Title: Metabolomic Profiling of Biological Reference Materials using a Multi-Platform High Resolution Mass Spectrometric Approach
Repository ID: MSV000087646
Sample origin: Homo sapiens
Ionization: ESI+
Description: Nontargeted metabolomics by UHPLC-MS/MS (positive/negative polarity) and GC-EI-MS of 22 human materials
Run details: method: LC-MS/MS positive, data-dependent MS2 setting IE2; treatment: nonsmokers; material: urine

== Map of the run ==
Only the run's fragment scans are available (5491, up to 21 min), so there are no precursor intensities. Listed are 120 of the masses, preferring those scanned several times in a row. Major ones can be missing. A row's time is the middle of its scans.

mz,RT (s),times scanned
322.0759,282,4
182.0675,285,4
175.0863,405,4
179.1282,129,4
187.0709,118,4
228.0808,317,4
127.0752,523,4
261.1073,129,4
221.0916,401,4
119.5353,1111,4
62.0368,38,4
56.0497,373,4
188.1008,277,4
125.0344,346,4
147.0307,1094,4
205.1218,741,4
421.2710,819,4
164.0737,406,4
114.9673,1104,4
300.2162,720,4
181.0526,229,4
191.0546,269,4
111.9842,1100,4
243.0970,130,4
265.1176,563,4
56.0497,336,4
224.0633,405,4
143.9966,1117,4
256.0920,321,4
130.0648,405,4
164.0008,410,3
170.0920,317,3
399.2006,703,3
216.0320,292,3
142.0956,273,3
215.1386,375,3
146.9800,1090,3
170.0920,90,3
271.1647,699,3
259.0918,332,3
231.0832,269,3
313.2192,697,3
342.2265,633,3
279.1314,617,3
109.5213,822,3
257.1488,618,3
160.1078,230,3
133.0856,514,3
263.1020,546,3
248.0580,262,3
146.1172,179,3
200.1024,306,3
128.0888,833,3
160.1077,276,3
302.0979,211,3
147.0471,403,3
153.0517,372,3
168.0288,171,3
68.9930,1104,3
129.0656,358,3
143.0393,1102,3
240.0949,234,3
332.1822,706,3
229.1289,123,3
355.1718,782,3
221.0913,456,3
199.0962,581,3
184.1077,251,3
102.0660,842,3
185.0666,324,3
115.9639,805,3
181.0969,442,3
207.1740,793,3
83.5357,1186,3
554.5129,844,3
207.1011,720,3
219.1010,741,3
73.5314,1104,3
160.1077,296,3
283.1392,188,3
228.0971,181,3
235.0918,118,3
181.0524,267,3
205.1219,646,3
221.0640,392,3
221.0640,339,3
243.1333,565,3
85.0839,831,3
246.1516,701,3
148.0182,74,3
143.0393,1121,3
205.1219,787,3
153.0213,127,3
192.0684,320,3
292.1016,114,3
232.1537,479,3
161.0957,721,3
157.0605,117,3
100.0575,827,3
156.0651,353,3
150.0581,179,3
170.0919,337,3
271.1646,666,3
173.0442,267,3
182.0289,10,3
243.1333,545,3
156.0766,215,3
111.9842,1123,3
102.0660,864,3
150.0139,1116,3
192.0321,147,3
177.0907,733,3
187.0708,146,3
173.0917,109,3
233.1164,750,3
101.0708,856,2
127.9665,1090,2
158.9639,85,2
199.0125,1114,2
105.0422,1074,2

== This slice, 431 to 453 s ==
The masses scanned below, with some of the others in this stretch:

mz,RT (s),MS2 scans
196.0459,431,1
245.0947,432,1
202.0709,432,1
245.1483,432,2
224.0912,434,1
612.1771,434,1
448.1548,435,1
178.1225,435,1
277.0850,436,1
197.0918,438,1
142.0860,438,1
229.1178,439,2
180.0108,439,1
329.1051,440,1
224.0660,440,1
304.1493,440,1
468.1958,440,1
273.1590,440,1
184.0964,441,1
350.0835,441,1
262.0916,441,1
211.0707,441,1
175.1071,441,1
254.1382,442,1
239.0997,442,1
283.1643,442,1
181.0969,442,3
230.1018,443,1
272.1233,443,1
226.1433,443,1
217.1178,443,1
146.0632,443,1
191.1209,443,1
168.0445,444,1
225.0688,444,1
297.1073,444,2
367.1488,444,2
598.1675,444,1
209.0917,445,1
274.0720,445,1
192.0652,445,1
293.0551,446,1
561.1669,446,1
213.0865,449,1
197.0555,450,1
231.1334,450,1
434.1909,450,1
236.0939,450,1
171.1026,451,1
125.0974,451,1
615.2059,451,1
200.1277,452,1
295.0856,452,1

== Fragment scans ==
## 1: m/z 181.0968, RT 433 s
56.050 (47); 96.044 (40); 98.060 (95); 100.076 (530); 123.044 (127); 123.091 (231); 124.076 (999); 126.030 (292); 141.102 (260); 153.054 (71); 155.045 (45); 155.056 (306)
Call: Tentative composition C9H13N2O2+.
Assigned peaks:
  56.050 C3H6N+ (loss of C6H7NO2)
  96.044 C5H6NO+ (loss of C4H7NO)
  98.060 C5H8NO+ (loss of C4H5NO)
  100.076 C5H10NO+ (loss of C4H3NO)
  123.044 C7H7O2+ (loss of C2H6N2)
  123.091 C7H11N2+ (loss of C2H2O2)
  124.076 C7H10NO+ (loss of C2H3NO)

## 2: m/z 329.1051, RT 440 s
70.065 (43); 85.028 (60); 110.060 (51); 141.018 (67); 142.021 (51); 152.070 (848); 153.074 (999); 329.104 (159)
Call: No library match. No confident formula. Mass differences fit C6H8O6 to 153.074. Fragments with one fitting formula: 110.060 C6H8NO+, 85.028 C4H5O2+.

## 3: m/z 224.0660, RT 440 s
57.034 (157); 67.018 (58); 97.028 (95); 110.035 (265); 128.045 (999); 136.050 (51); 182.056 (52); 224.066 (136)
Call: Composition C9H10N3O4+; not identified further.
Assigned peaks:
  57.034 C3H5O+ (loss of C6H5N3O3)
  67.018 C4H3O+ (loss of C5H7N3O3)
  97.028 C5H5O2+ (loss of C4H5N3O2)
  110.035 C4H4N3O+ (loss of C5H6O3)
  128.045 C4H6N3O2+ (loss of C5H4O2)
  136.050 C6H6N3O+ (loss of C3H4O3)
  182.056 C7H8N3O3+ (loss of C2H2O)
  224.066 C9H10N3O4+ (precursor)

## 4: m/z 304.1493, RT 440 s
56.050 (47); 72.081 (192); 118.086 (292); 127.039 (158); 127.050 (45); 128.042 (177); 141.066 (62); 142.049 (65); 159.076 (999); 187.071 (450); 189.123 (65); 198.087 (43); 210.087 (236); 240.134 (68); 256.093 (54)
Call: Ion C12H22N3O6+, likely [M+H]+ of C12H21N3O6; structure open.
Assigned peaks:
  56.050 C3H6N+
  72.081 C4H10N+
  118.086 C5H12NO2+ (loss of C7H10N2O4)
  127.039 C6H7O3+ (loss of C6H15N3O3)
  127.050 C5H7N2O2+ (loss of C7H15NO4)
  141.066 C6H9N2O2+ (loss of C6H13NO4)
  142.049 C6H8NO3+ (loss of C6H14N2O3)
  159.076 C6H11N2O3+ (loss of C6H11NO3)
  187.071 C7H11N2O4+ (loss of C5H11NO2)
  189.123 C8H17N2O3+ (loss of C4H5NO3)
  198.087 C8H12N3O3+ (loss of C4H10O3)
  210.087 C9H12N3O3+
  240.134 C11H18N3O3+ (loss of CH2O2 + H2O)
  256.093 C10H14N3O5+

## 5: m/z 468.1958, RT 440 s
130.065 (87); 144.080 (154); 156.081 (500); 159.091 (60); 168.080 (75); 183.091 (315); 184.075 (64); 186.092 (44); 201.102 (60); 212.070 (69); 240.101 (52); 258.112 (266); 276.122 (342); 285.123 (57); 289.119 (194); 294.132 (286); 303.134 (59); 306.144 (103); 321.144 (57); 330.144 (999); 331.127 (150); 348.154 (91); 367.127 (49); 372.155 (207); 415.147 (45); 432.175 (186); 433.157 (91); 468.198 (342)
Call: Likely calcium adduct ion: CaC15H37N2O10Na+.

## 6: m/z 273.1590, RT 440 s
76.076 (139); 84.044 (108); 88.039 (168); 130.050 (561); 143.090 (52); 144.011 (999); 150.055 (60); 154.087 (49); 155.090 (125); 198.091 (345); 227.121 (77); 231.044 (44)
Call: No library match. No confident formula. Fragments with one fitting formula: 88.039 C3H6NO2+, 84.044 C4H6NO+, 76.076 C3H10NO+.

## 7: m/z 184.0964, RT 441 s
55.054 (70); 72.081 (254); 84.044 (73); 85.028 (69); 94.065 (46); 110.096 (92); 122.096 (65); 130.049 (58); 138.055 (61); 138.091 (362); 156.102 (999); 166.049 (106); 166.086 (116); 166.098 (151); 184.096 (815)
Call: Composition C9H14NO3+; not identified further. Class: Carboxylic acids and derivatives.
Assigned peaks:
  55.054 C4H7+ (loss of C5H7NO3)
  72.081 C4H10N+ (loss of C5H4O3)
  84.044 C4H6NO+ (loss of C5H8O2)
  85.028 C4H5O2+ (loss of C5H9NO)
  94.065 C6H8N+ (loss of C3H6O3)
  110.096 C7H12N+ (loss of C2H2O3)
  122.096 C8H12N+ (loss of CH2O3)
  130.049 C5H8NO3+ (loss of C4H6)
  138.055 C7H8NO2+ (loss of C2H6O)
  138.091 C8H12NO+ (loss of CH2O2)
  156.102 C8H14NO2+ (loss of CO)
  166.086 C9H12NO2+ (loss of H2O)
  184.096 C9H14NO3+ (precursor)

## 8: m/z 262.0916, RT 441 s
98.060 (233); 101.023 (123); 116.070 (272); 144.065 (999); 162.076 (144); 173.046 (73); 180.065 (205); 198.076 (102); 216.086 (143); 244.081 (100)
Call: Composition C10H16NO7+; not identified further. Class: Carboxylic acids and derivatives.
Assigned peaks:
  98.060 C5H8NO+ (loss of C5H8O6)
  101.023 C4H5O3+ (loss of C6H11NO4)
  116.070 C5H10NO2+ (loss of C5H6O5)
  144.065 C6H10NO3+ (loss of C4H6O4)
  162.076 C6H12NO4+ (loss of C4H4O3)
  180.065 C9H10NO3+
  198.076 C9H12NO4+ (loss of CH2O2 + H2O)
  216.086 C9H14NO5+ (loss of CH2O2)
  244.081 C10H14NO6+ (loss of H2O)

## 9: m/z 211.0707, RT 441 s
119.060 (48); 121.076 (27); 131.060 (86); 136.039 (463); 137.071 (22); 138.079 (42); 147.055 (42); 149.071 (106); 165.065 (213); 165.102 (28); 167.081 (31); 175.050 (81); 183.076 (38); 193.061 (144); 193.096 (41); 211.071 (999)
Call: Ion C9H11N2O4+, likely [M+H]+ of C9H10N2O4; structure open.
Assigned peaks:
  119.060 C7H7N2+ (loss of C2H4O4)
  121.076 C7H9N2+ (loss of C2H2O4)
  131.060 C8H7N2+ (loss of CH4O4)
  136.039 C7H6NO2+ (loss of C2H5NO2)
  137.071 C7H9N2O+ (loss of C2H2O3)
  147.055 C8H7N2O+ (loss of CH2O2 + H2O)
  149.071 C8H9N2O+ (loss of CH2O3)
  165.065 C8H9N2O2+ (loss of CH2O2)
  167.081 C8H11N2O2+ (loss of CO2)
  175.050 C9H7N2O2+ (loss of 2 H2O)
  183.076 C8H11N2O3+ (loss of CO)
  193.061 C9H9N2O3+ (loss of H2O)
  211.071 C9H11N2O4+ (precursor)

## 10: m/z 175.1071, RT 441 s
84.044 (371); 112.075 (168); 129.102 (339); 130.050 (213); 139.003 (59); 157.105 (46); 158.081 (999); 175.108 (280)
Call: Composition C7H15N2O3+; not identified further. Class: Carboxylic acids and derivatives. May be an in-source fragment.
Assigned peaks:
  84.044 C4H6NO+ (loss of C3H9NO2)
  112.075 C6H10NO+ (loss of CH5NO2)
  129.102 C6H13N2O+ (loss of CH2O2)
  130.050 C5H8NO3+ (loss of C2H7N)
  158.081 C7H12NO3+ (loss of NH3)
  175.108 C7H15N2O3+ (precursor)

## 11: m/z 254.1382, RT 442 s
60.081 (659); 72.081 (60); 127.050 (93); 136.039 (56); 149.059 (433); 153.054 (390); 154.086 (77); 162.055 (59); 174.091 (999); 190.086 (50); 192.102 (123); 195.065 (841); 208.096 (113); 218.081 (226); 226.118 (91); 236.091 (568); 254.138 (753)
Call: Ion C13H20NO4+, likely [M+H]+ of C13H19NO4; structure open. A better scan would help confirm this.
Assigned peaks:
  60.081 C3H10N+ (loss of C10H10O4)
  72.081 C4H10N+ (loss of C9H10O4)
  136.039 C7H6NO2+ (loss of C6H14O2)
  149.059 C9H9O2+ (loss of C4H11NO2)
  153.054 C8H9O3+ (loss of C5H11NO)
  154.086 C8H12NO2+ (loss of C5H8O2)
  174.091 C11H12NO+
  190.086 C11H12NO2+
  192.102 C11H14NO2+ (loss of C2H6O2)
  195.065 C10H11O4+ (loss of C3H9N)
  208.096 C11H14NO3+ (loss of C2H6O)
  254.138 C13H20NO4+ (precursor)

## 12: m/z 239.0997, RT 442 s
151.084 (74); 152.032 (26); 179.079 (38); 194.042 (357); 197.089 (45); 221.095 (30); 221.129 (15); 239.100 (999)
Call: Ion C9H16N2NaO4+, likely [M+Na]+ of C9H16N2O4; structure open.
Possible structures for C9H16N2O4 [M+Na]+ (probability):
  N-acetyltheanine, CCNC(=O)CCC(NC(C)=O)C(=O)O, p=18%
  none of these, p=82%
Assigned peaks:
  151.084 C6H12N2NaO+ (loss of C3H4O3)
  152.032 C5H7NNaO3+ (loss of C4H9NO)
  179.079 C7H12N2NaO2+ (loss of C2H4O2)
  194.042 C7H9NNaO4+ (loss of C2H7N)
  197.089 C7H14N2NaO3+ (loss of C2H2O)
  239.100 C9H16N2NaO4+ (precursor)

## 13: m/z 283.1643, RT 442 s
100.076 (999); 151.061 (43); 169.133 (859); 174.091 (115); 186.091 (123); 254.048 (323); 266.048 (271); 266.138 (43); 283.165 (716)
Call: Composition C14H23N2O4+; not identified further.
Assigned peaks:
  100.076 C5H10NO+ (loss of C9H13NO3)
  169.133 C9H17N2O+ (loss of C5H6O3)
  174.091 C11H12NO+
  186.091 C12H12NO+
  266.138 C14H20NO4+ (loss of NH3)
  283.165 C14H23N2O4+ (precursor)

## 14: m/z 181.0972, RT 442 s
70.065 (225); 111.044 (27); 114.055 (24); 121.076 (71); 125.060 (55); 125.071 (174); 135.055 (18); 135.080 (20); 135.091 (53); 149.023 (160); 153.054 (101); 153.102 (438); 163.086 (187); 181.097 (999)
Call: Composition C9H13N2O2+; not identified further.
Assigned peaks:
  70.065 C4H8N+ (loss of C5H5NO2)
  111.044 C6H7O2+ (loss of C3H6N2)
  114.055 C5H8NO2+ (loss of C4H5N)
  121.076 C7H9N2+ (loss of C2H4O2)
  125.060 C7H9O2+ (loss of C2H4N2)
  125.071 C6H9N2O+ (loss of C3H4O)
  135.055 C7H7N2O+ (loss of C2H6O)
  135.091 C8H11N2+ (loss of CH2O2)
  153.102 C8H13N2O+ (loss of CO)
  163.086 C9H11N2O+ (loss of H2O)
  181.097 C9H13N2O2+ (precursor)

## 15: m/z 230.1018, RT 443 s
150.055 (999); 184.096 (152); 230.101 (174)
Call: Composition C10H16NO5+; not identified further.
Assigned peaks:
  150.055 C8H8NO2+
  184.096 C9H14NO3+ (loss of CH2O2)
  230.101 C10H16NO5+ (precursor)

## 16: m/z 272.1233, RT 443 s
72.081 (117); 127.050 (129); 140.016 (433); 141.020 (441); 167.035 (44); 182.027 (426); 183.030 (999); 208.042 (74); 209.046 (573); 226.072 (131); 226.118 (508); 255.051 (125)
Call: Composition C11H18N3O5+; not identified further. A better scan would help confirm this.

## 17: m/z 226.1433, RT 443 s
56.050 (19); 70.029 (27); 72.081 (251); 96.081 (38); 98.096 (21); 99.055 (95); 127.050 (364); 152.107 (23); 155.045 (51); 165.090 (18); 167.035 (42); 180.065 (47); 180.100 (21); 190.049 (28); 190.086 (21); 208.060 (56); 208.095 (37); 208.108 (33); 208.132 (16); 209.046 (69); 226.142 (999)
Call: Ion C12H20NO3+, likely [M+H]+ of C12H19NO3; structure open.

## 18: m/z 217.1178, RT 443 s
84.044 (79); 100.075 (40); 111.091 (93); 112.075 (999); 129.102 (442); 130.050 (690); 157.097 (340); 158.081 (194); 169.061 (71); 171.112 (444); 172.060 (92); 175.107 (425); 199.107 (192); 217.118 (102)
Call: Appears at about the same time as scan 12, and the two masses fit one molecule, C9H16N2O4, as [M+Na]+ there and [M+H]+ here. Tentatively N-acetyltheanine, CCNC(=O)CCC(NC(C)=O)C(=O)O (C9H16N2O4, [M+H]+). Class: Carboxylic acids and derivatives.
Possible structures for C9H16N2O4 [M+H]+ (probability):
  N-acetyltheanine, CCNC(=O)CCC(NC(C)=O)C(=O)O, p=52%
  none of these, p=48%
Assigned peaks:
  84.044 C4H6NO+ (loss of C5H11NO3)
  100.075 C5H10NO+ (loss of C4H7NO3)
  111.091 C6H11N2+ (loss of C3H6O4)
  112.075 C6H10NO+ (loss of C3H7NO3)
  129.102 C6H13N2O+ (loss of C3H4O3)
  130.050 C5H8NO3+ (loss of C4H9NO)
  157.097 C7H13N2O2+ (loss of C2H4O2)
  158.081 C7H12NO3+ (loss of C2H5NO)
  169.061 C7H9N2O3+
  171.112 C8H15N2O2+ (loss of CH2O2)
  172.060 C7H10NO4+ (loss of C2H7N)
  175.107 C7H15N2O3+ (loss of C2H2O)
  199.107 C9H15N2O3+ (loss of H2O)
  217.118 C9H17N2O4+ (precursor)

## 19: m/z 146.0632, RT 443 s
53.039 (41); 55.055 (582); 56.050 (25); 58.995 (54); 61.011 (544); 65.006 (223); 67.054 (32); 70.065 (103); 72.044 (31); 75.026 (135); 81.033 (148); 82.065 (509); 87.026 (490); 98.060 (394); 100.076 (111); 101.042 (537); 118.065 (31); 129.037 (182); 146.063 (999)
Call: Composition C6H12NOS+; not identified further. Class: Sulfoxides.
Assigned peaks:
  53.039 C4H5+ (loss of C2H7NOS)
  55.055 C4H7+ (loss of C2H5NOS)
  56.050 C3H6N+ (loss of C3H6OS)
  58.995 C2H3S+ (loss of C4H9NO)
  61.011 C2H5S+ (loss of C4H7NO)
  65.006 CH5OS+ (loss of C5H7N)
  67.054 C5H7+ (loss of CH5NOS)
  70.065 C4H8N+ (loss of C2H4OS)
  72.044 C3H6NO+ (loss of C3H6S)
  75.026 C3H7S+ (loss of C3H5NO)
  81.033 C5H5O+
  82.065 C5H8N+ (loss of CH4OS)
  87.026 C4H7S+ (loss of C2H5NO)
  98.060 C5H8NO+ (loss of CH4S)
  100.076 C5H10NO+ (loss of CH2S)
  101.042 C5H9S+ (loss of CH3NO)
  129.037 C6H9OS+ (loss of NH3)
  146.063 C6H12NOS+ (precursor)

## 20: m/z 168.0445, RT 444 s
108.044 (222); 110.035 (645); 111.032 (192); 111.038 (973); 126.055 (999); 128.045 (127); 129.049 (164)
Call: Composition C6H11NNaOS+; not identified further. This ion alone may not settle the call.

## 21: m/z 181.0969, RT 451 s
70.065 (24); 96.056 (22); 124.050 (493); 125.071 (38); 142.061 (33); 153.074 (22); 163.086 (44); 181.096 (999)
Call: Composition C9H13N2O2+; not identified further. A better scan would help confirm this.

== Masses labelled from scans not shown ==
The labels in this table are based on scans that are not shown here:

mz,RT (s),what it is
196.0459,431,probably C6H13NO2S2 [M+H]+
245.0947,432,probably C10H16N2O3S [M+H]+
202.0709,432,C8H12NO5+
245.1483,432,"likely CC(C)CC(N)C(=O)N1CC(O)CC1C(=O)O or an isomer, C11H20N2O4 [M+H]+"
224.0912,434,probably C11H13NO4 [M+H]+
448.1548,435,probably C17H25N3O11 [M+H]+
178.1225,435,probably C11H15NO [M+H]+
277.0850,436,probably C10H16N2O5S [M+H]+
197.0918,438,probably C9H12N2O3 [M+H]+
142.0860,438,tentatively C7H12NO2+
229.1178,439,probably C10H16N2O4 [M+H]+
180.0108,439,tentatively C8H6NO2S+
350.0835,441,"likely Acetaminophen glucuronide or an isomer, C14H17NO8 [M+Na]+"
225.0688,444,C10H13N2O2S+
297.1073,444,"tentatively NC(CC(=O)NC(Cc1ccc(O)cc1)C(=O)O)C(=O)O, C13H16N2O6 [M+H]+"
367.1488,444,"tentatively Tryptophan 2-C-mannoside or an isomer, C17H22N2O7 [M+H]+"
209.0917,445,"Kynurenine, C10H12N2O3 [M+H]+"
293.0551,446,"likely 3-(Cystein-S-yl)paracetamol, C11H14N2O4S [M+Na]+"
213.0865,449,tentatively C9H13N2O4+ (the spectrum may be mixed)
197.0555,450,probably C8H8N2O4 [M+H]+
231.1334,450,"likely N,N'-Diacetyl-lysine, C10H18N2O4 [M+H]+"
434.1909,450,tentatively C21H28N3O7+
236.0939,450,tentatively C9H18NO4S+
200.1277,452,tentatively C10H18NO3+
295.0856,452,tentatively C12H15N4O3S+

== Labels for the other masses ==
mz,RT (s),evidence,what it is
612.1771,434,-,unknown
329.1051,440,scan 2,unknown
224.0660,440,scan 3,C9H10N3O4+
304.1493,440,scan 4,probably C12H21N3O6 [M+H]+
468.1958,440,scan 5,probably a calcium adduct ion
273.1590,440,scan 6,unknown
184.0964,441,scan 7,C9H14NO3+
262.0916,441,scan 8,C10H16NO7+
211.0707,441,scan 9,probably C9H10N2O4 [M+H]+
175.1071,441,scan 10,C7H15N2O3+
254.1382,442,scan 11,probably C13H19NO4 [M+H]+
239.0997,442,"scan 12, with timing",probably [M+Na]+ of the molecule that gives 217.1178 (tentatively N-acetyltheanine)
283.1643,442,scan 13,C14H23N2O4+
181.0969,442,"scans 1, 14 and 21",tentatively C9H13N2O2+
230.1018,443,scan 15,C10H16NO5+
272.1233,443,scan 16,probably C11H18N3O5+
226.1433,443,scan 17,probably C12H19NO3 [M+H]+
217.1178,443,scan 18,"tentatively N-acetyltheanine, C9H16N2O4 [M+H]+"
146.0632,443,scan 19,C6H12NOS+
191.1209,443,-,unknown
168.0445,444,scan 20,probably C6H11NNaOS+
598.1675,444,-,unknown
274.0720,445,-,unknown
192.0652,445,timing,probably [M+H-NH3]+ of the molecule that gives 209.0917 (Kynurenine)
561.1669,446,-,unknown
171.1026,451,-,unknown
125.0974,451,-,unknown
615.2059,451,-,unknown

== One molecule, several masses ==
- At 443 s, 2 masses probably come from one molecule, tentatively N-acetyltheanine (C9H16N2O4): 217.1178 [M+H]+ and 239.0997 [M+Na]+.
- At 445 s, 2 masses probably come from one molecule, Kynurenine (C10H12N2O3): 209.0917 [M+H]+ and 192.0652 [M+H-NH3]+.